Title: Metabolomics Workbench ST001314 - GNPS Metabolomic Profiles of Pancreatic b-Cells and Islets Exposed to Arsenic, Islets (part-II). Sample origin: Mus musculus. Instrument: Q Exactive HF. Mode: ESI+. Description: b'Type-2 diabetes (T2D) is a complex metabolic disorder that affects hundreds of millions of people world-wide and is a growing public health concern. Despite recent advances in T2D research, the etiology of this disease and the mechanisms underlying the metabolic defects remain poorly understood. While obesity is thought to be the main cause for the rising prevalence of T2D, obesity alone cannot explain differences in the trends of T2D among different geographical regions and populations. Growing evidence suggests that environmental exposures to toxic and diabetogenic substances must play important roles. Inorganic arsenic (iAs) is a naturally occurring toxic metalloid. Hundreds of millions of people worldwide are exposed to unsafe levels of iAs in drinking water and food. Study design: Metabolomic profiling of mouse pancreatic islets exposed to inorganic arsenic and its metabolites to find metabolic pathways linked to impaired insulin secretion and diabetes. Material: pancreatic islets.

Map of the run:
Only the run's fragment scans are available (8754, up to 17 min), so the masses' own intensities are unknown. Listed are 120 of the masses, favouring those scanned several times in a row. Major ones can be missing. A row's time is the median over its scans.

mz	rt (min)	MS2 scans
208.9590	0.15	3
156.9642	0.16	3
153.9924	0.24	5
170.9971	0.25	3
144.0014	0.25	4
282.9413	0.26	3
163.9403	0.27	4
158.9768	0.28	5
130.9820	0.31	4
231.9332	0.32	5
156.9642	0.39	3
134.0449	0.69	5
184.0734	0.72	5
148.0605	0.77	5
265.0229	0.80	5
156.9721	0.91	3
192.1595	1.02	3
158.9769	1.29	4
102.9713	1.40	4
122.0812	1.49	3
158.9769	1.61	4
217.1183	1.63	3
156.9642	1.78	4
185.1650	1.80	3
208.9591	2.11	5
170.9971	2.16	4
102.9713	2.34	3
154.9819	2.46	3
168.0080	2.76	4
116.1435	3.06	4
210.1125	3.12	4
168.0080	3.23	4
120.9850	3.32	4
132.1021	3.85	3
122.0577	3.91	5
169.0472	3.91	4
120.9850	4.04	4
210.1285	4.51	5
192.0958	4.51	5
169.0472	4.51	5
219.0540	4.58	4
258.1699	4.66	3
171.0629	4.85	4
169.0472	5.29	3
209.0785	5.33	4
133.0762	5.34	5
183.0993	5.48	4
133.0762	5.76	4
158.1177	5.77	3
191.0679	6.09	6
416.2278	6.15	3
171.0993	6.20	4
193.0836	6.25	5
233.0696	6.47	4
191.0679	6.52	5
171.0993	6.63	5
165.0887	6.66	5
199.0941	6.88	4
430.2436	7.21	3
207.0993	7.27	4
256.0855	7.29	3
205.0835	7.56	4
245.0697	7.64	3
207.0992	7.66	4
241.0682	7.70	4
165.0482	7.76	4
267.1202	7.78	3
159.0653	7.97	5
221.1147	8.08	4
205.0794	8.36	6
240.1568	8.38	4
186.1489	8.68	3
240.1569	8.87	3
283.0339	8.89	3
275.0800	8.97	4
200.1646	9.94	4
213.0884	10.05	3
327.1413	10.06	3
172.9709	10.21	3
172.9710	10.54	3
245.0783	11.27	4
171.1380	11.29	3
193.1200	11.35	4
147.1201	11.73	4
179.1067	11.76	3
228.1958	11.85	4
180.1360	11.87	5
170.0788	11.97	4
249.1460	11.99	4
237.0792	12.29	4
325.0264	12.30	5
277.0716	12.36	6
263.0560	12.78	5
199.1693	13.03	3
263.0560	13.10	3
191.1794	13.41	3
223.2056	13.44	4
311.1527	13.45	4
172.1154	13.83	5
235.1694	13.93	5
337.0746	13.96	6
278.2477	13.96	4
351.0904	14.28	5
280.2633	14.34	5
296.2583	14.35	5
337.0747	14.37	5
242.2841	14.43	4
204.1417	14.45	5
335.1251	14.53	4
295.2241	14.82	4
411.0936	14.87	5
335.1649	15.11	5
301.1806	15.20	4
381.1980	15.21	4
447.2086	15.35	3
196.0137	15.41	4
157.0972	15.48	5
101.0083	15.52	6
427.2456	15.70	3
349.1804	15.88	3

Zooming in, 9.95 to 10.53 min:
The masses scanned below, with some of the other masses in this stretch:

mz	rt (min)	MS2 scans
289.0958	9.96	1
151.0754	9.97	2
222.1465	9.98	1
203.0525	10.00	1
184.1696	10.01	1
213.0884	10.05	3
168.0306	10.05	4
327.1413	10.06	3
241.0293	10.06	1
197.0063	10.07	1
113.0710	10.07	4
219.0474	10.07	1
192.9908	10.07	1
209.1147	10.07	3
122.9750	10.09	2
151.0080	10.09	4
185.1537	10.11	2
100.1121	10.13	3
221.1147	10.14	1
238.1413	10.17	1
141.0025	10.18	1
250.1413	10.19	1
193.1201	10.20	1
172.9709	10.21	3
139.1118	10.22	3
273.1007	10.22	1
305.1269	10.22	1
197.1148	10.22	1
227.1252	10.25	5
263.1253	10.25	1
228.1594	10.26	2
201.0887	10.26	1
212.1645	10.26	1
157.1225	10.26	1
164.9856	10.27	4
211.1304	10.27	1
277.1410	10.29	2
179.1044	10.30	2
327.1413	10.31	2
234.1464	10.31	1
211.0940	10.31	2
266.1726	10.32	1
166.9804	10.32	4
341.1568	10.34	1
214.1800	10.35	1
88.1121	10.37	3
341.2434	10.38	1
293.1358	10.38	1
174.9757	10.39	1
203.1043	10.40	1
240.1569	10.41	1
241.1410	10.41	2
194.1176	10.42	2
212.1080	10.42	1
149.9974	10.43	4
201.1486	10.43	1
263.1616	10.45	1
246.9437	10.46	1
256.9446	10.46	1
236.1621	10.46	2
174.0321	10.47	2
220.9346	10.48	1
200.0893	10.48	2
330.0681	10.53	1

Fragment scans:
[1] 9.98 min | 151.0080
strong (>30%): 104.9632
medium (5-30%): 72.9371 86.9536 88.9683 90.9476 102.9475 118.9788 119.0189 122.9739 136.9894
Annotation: Reads as inorganic or metal-containing ion. (p = 0.80)

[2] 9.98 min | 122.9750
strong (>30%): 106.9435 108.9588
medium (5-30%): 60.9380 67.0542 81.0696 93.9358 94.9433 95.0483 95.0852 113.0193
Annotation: Reads as inorganic or metal-containing ion. This scan alone may not settle the call. (p = 0.78)

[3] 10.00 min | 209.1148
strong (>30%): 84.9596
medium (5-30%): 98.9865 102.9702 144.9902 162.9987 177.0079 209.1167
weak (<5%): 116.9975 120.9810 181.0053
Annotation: Tentative composition C10H18NaO3+. Another ion of the same compound would help confirm this. Much of the strong signal is not assigned to this ion.

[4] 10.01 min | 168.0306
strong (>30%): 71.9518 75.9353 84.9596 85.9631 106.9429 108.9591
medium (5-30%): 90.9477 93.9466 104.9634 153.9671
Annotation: Reads as inorganic or metal-containing ion. (p = 0.80)

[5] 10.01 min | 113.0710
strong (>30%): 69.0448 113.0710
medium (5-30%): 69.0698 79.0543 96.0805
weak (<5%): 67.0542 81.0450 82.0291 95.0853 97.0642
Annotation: [M+H]+ of C5H8N2O; best candidate, uncertain: OCCn1ccnc1. (p = 0.58).
Candidates for C5H8N2O [M+H]+, with the chance of each:
  OCCn1ccnc1 58%
  none of these 42%
Peak formulas, by exact mass:
  113.0710 C5H9N2O+ (precursor)
  82.0291 C4H4NO+ loss of CH5N
  81.0450 C4H5N2+ loss of CH4O
  69.0448 C3H5N2+ loss of C2H4O

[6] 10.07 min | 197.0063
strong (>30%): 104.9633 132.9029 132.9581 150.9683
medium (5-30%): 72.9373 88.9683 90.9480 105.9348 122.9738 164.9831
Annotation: Reads as inorganic or metal-containing ion. (p = 0.80)

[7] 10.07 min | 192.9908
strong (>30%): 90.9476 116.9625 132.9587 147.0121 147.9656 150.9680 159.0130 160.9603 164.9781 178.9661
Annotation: Reads as inorganic or metal-containing ion. (p = 0.80)

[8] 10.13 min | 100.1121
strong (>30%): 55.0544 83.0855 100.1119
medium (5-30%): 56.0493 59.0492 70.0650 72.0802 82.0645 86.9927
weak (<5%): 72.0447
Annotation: [M+H]+ of C6H13N; best candidate, uncertain: Cyclohexylamine, NC1CCCCC1. (p = 0.61). Class: Organonitrogen compounds.
Candidates for C6H13N [M+H]+, with the chance of each:
  Cyclohexylamine, NC1CCCCC1 61%
  none of these 39%
Peak formulas, by exact mass:
  100.1119 C6H14N+ (precursor)
  83.0855 C6H11+ loss of NH3
  72.0802 C4H10N+ loss of C2H4
  70.0650 C4H8N+ loss of C2H6
  56.0493 C3H6N+ loss of C3H8
  55.0544 C4H7+ loss of C2H7N

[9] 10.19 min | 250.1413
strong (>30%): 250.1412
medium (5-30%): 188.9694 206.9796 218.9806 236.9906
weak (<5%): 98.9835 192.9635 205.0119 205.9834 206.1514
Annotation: Ion formula C12H21NNaO3+; adduct and structure open. Another ion of the same compound would help confirm this.

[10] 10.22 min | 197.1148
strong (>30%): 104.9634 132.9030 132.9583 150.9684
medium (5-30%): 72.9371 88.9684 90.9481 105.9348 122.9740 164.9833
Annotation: Reads as inorganic or metal-containing ion. (p = 0.80)

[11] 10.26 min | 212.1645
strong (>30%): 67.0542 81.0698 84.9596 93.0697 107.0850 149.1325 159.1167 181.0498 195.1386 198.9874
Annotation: C12H22NO2+; most likely C12H21NO2 as [M+H]+. No structure assigned. (p = 0.76).
Peak formulas, by exact mass:
  195.1386 C12H19O2+ loss of NH3
  159.1167 C12H15+ loss of 2 H2O + NH3
  149.1325 C11H17+ loss of CH5NO2
  107.0850 C8H11+
  93.0697 C7H9+
  81.0698 C6H9+
  67.0542 C5H7+

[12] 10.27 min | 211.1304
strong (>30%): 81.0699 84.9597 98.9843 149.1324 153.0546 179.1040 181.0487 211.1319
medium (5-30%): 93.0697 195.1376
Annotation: C12H19O3+; most likely C12H18O3 as [M+H]+. No structure assigned.

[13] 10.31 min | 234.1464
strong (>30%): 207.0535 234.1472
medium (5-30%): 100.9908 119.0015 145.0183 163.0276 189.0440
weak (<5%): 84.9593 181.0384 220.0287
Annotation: Elutes with scan 11, and together they fit one molecule, C12H21NO2, as [M+H]+ there and [M+Na]+ here. So this ion is probably C12H21NNaO2+.

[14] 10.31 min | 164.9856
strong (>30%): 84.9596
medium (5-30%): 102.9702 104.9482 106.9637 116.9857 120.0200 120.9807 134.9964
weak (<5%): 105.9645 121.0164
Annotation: Reads as inorganic or metal-containing ion. (p = 0.80)

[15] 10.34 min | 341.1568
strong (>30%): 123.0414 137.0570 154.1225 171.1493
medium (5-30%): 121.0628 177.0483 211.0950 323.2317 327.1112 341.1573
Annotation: No formula scored well. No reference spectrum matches.

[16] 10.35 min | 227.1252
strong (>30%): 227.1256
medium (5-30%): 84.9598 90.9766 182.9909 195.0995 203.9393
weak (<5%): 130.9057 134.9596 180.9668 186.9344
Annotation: C10H20NaO4+; most likely C10H20O4 as [M+Na]+. No structure assigned.

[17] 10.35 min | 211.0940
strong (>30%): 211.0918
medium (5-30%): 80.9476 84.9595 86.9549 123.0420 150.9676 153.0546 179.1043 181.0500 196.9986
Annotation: No formula scored well. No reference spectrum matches.

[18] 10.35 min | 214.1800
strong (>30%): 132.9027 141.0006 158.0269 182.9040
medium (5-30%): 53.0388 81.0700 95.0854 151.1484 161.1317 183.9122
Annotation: C12H24NO2+; most likely C12H20O2 as [M+NH4]+. No structure assigned. Much of the strong signal is not assigned to this ion.

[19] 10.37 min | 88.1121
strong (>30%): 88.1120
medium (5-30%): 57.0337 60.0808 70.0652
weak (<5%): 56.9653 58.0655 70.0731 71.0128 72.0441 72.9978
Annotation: C5H14N+; most likely C5H13N as [M+H]+. No structure assigned.

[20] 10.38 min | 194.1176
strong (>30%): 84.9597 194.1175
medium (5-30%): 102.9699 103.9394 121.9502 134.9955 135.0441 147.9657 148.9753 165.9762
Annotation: Tentative composition C11H16NO2+. This spectrum alone may not be enough to confirm it. Much of the strong signal is not assigned to this ion.

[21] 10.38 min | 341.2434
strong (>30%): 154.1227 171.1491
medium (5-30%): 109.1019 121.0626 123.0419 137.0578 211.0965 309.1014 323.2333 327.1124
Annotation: Neutral losses: H2O to 323.2333. Tentative formulas, best first: C18H33N2O4+, score 0.87. If right, neutral C18H32N2O4, [M+H]+. Assuming C18H33N2O4+: assigned product ions: 323.2333 C18H31N2O3+, 211.0965 C11H15O4+, 171.1491 C9H19N2O+, 154.1227 C9H16NO+, 109.1019 C8H13+. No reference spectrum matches.

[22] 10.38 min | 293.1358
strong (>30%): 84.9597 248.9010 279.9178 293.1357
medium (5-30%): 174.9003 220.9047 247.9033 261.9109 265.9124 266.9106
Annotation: Reads as inorganic or metal-containing ion. (p = 0.80)

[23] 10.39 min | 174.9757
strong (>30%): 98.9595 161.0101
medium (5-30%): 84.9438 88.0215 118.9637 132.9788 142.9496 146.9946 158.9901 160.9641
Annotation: Reads as inorganic or metal-containing ion. (p = 0.80)

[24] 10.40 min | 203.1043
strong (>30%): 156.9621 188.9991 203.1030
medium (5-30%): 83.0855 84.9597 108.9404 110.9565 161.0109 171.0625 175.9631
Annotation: No formula scored well. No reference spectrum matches.

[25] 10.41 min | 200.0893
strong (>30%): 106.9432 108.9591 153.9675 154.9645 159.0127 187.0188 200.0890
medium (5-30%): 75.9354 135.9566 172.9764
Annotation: Reads as inorganic or metal-containing ion. (p = 0.80)

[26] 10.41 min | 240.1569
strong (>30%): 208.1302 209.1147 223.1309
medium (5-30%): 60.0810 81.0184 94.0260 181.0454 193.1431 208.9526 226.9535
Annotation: Neutral losses: NH3 to 223.1309, CH5N to 209.1147, CH4O to 208.1302. Tentative formulas, best first: C11H23NNaO3+, score 0.40. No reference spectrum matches.

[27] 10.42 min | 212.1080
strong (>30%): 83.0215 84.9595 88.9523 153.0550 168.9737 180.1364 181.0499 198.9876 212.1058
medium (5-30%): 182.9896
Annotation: No formula scored well. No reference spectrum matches.

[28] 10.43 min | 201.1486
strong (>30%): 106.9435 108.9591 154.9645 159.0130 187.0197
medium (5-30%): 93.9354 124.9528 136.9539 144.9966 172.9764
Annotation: Tentative composition C11H21O3+. Much of the strong signal is not assigned to this ion.

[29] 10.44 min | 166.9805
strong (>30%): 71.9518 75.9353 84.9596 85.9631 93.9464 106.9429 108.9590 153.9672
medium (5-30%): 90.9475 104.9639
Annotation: Reads as inorganic or metal-containing ion. (p = 0.80)

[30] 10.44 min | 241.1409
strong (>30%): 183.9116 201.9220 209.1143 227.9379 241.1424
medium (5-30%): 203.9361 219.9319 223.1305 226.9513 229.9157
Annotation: Reads as inorganic or metal-containing ion. (p = 0.80)

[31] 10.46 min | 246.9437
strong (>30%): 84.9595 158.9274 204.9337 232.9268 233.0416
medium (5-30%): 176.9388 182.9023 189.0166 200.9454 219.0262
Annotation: Reads as inorganic or metal-containing ion. (p = 0.80)

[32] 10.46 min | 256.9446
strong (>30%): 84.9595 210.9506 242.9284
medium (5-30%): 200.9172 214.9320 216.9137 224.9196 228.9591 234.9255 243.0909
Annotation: Reads as inorganic or metal-containing ion. (p = 0.80)

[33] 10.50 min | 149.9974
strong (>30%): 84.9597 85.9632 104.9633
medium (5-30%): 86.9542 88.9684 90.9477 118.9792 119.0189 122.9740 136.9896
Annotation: Reads as inorganic or metal-containing ion. (p = 0.80)

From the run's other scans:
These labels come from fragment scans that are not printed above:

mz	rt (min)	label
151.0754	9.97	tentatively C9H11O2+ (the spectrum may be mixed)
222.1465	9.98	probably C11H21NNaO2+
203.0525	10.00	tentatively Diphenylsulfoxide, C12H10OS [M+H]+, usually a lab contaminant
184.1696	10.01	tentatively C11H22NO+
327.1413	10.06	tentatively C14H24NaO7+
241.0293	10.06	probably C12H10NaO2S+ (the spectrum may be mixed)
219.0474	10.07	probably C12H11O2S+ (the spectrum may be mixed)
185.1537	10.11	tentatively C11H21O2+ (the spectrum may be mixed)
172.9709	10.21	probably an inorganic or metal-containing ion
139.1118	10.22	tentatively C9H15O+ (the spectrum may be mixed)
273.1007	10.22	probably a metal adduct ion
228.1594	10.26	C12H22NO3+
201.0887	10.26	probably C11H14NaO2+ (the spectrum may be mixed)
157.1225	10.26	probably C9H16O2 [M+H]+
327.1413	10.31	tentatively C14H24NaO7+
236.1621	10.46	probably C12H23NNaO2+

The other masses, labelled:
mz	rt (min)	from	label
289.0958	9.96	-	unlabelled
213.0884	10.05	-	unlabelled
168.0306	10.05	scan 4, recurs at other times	probably an inorganic or metal-containing ion (perhaps background, or a peak's tail)
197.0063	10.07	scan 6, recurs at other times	probably an inorganic or metal-containing ion (perhaps background, or a peak's tail)
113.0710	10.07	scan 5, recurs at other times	tentatively OCCn1ccnc1, C5H8N2O [M+H]+ (perhaps background, or a peak's tail)
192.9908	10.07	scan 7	probably an inorganic or metal-containing ion
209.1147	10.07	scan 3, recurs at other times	tentatively C10H18NaO3+ (the spectrum may be mixed) (perhaps background, or a peak's tail)
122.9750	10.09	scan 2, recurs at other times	probably an inorganic or metal-containing ion (perhaps background, or a peak's tail)
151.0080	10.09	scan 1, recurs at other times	probably an inorganic or metal-containing ion (perhaps background, or a peak's tail)
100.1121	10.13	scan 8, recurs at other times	tentatively Cyclohexylamine, C6H13N [M+H]+, usually a lab contaminant (perhaps background, or a peak's tail)
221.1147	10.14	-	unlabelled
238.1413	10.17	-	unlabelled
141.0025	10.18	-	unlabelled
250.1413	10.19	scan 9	probably C12H21NNaO3+
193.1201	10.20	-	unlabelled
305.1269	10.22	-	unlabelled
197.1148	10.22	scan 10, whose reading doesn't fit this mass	unlabelled
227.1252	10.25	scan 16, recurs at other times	probably C10H20O4 [M+Na]+ (perhaps background, or a peak's tail)
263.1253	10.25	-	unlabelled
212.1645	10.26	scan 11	probably C12H21NO2 [M+H]+
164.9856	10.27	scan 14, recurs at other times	probably an inorganic or metal-containing ion (perhaps background, or a peak's tail)
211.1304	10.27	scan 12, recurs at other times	probably C12H18O3 [M+H]+ (perhaps background, or a peak's tail)
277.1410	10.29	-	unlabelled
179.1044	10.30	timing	probably [M+Na]+ of the molecule that gives 157.1225 (C9H16O2)
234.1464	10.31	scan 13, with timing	probably [M+Na]+ of the molecule that gives 212.1645 (C12H21NO2)
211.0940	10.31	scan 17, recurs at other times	unlabelled (perhaps background, or a peak's tail)
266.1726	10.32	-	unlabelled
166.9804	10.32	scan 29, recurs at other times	probably an inorganic or metal-containing ion (perhaps background, or a peak's tail)
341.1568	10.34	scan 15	unlabelled
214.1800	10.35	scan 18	probably C12H20O2 [M+NH4]+ (the spectrum may be mixed)
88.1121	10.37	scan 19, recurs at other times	probably C5H13N [M+H]+ (perhaps background, or a peak's tail)
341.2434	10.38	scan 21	unlabelled
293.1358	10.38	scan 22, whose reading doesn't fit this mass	unlabelled
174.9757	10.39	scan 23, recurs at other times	probably an inorganic or metal-containing ion (perhaps background, or a peak's tail)
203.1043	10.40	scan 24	unlabelled
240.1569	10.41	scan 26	unlabelled
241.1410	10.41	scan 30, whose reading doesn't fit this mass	unlabelled
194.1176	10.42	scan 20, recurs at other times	tentatively C11H16NO2+ (the spectrum may be mixed) (perhaps background, or a peak's tail)
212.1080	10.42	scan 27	unlabelled
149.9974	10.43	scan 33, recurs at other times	probably an inorganic or metal-containing ion (perhaps background, or a peak's tail)
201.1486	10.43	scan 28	tentatively C11H21O3+ (the spectrum may be mixed)
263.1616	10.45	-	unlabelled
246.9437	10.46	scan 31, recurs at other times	probably an inorganic or metal-containing ion (perhaps background, or a peak's tail)
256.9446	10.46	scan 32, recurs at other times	probably an inorganic or metal-containing ion (perhaps background, or a peak's tail)
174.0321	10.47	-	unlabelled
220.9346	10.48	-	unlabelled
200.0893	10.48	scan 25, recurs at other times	probably an inorganic or metal-containing ion (perhaps background, or a peak's tail)
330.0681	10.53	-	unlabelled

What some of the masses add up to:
- At 10.26 min, 2 masses probably come from one molecule, C12H21NO2: 212.1645 [M+H]+ and 234.1464 [M+Na]+.
- At 10.26 min, 2 masses probably come from one molecule, C9H16O2: 157.1225 [M+H]+ and 179.1044 [M+Na]+.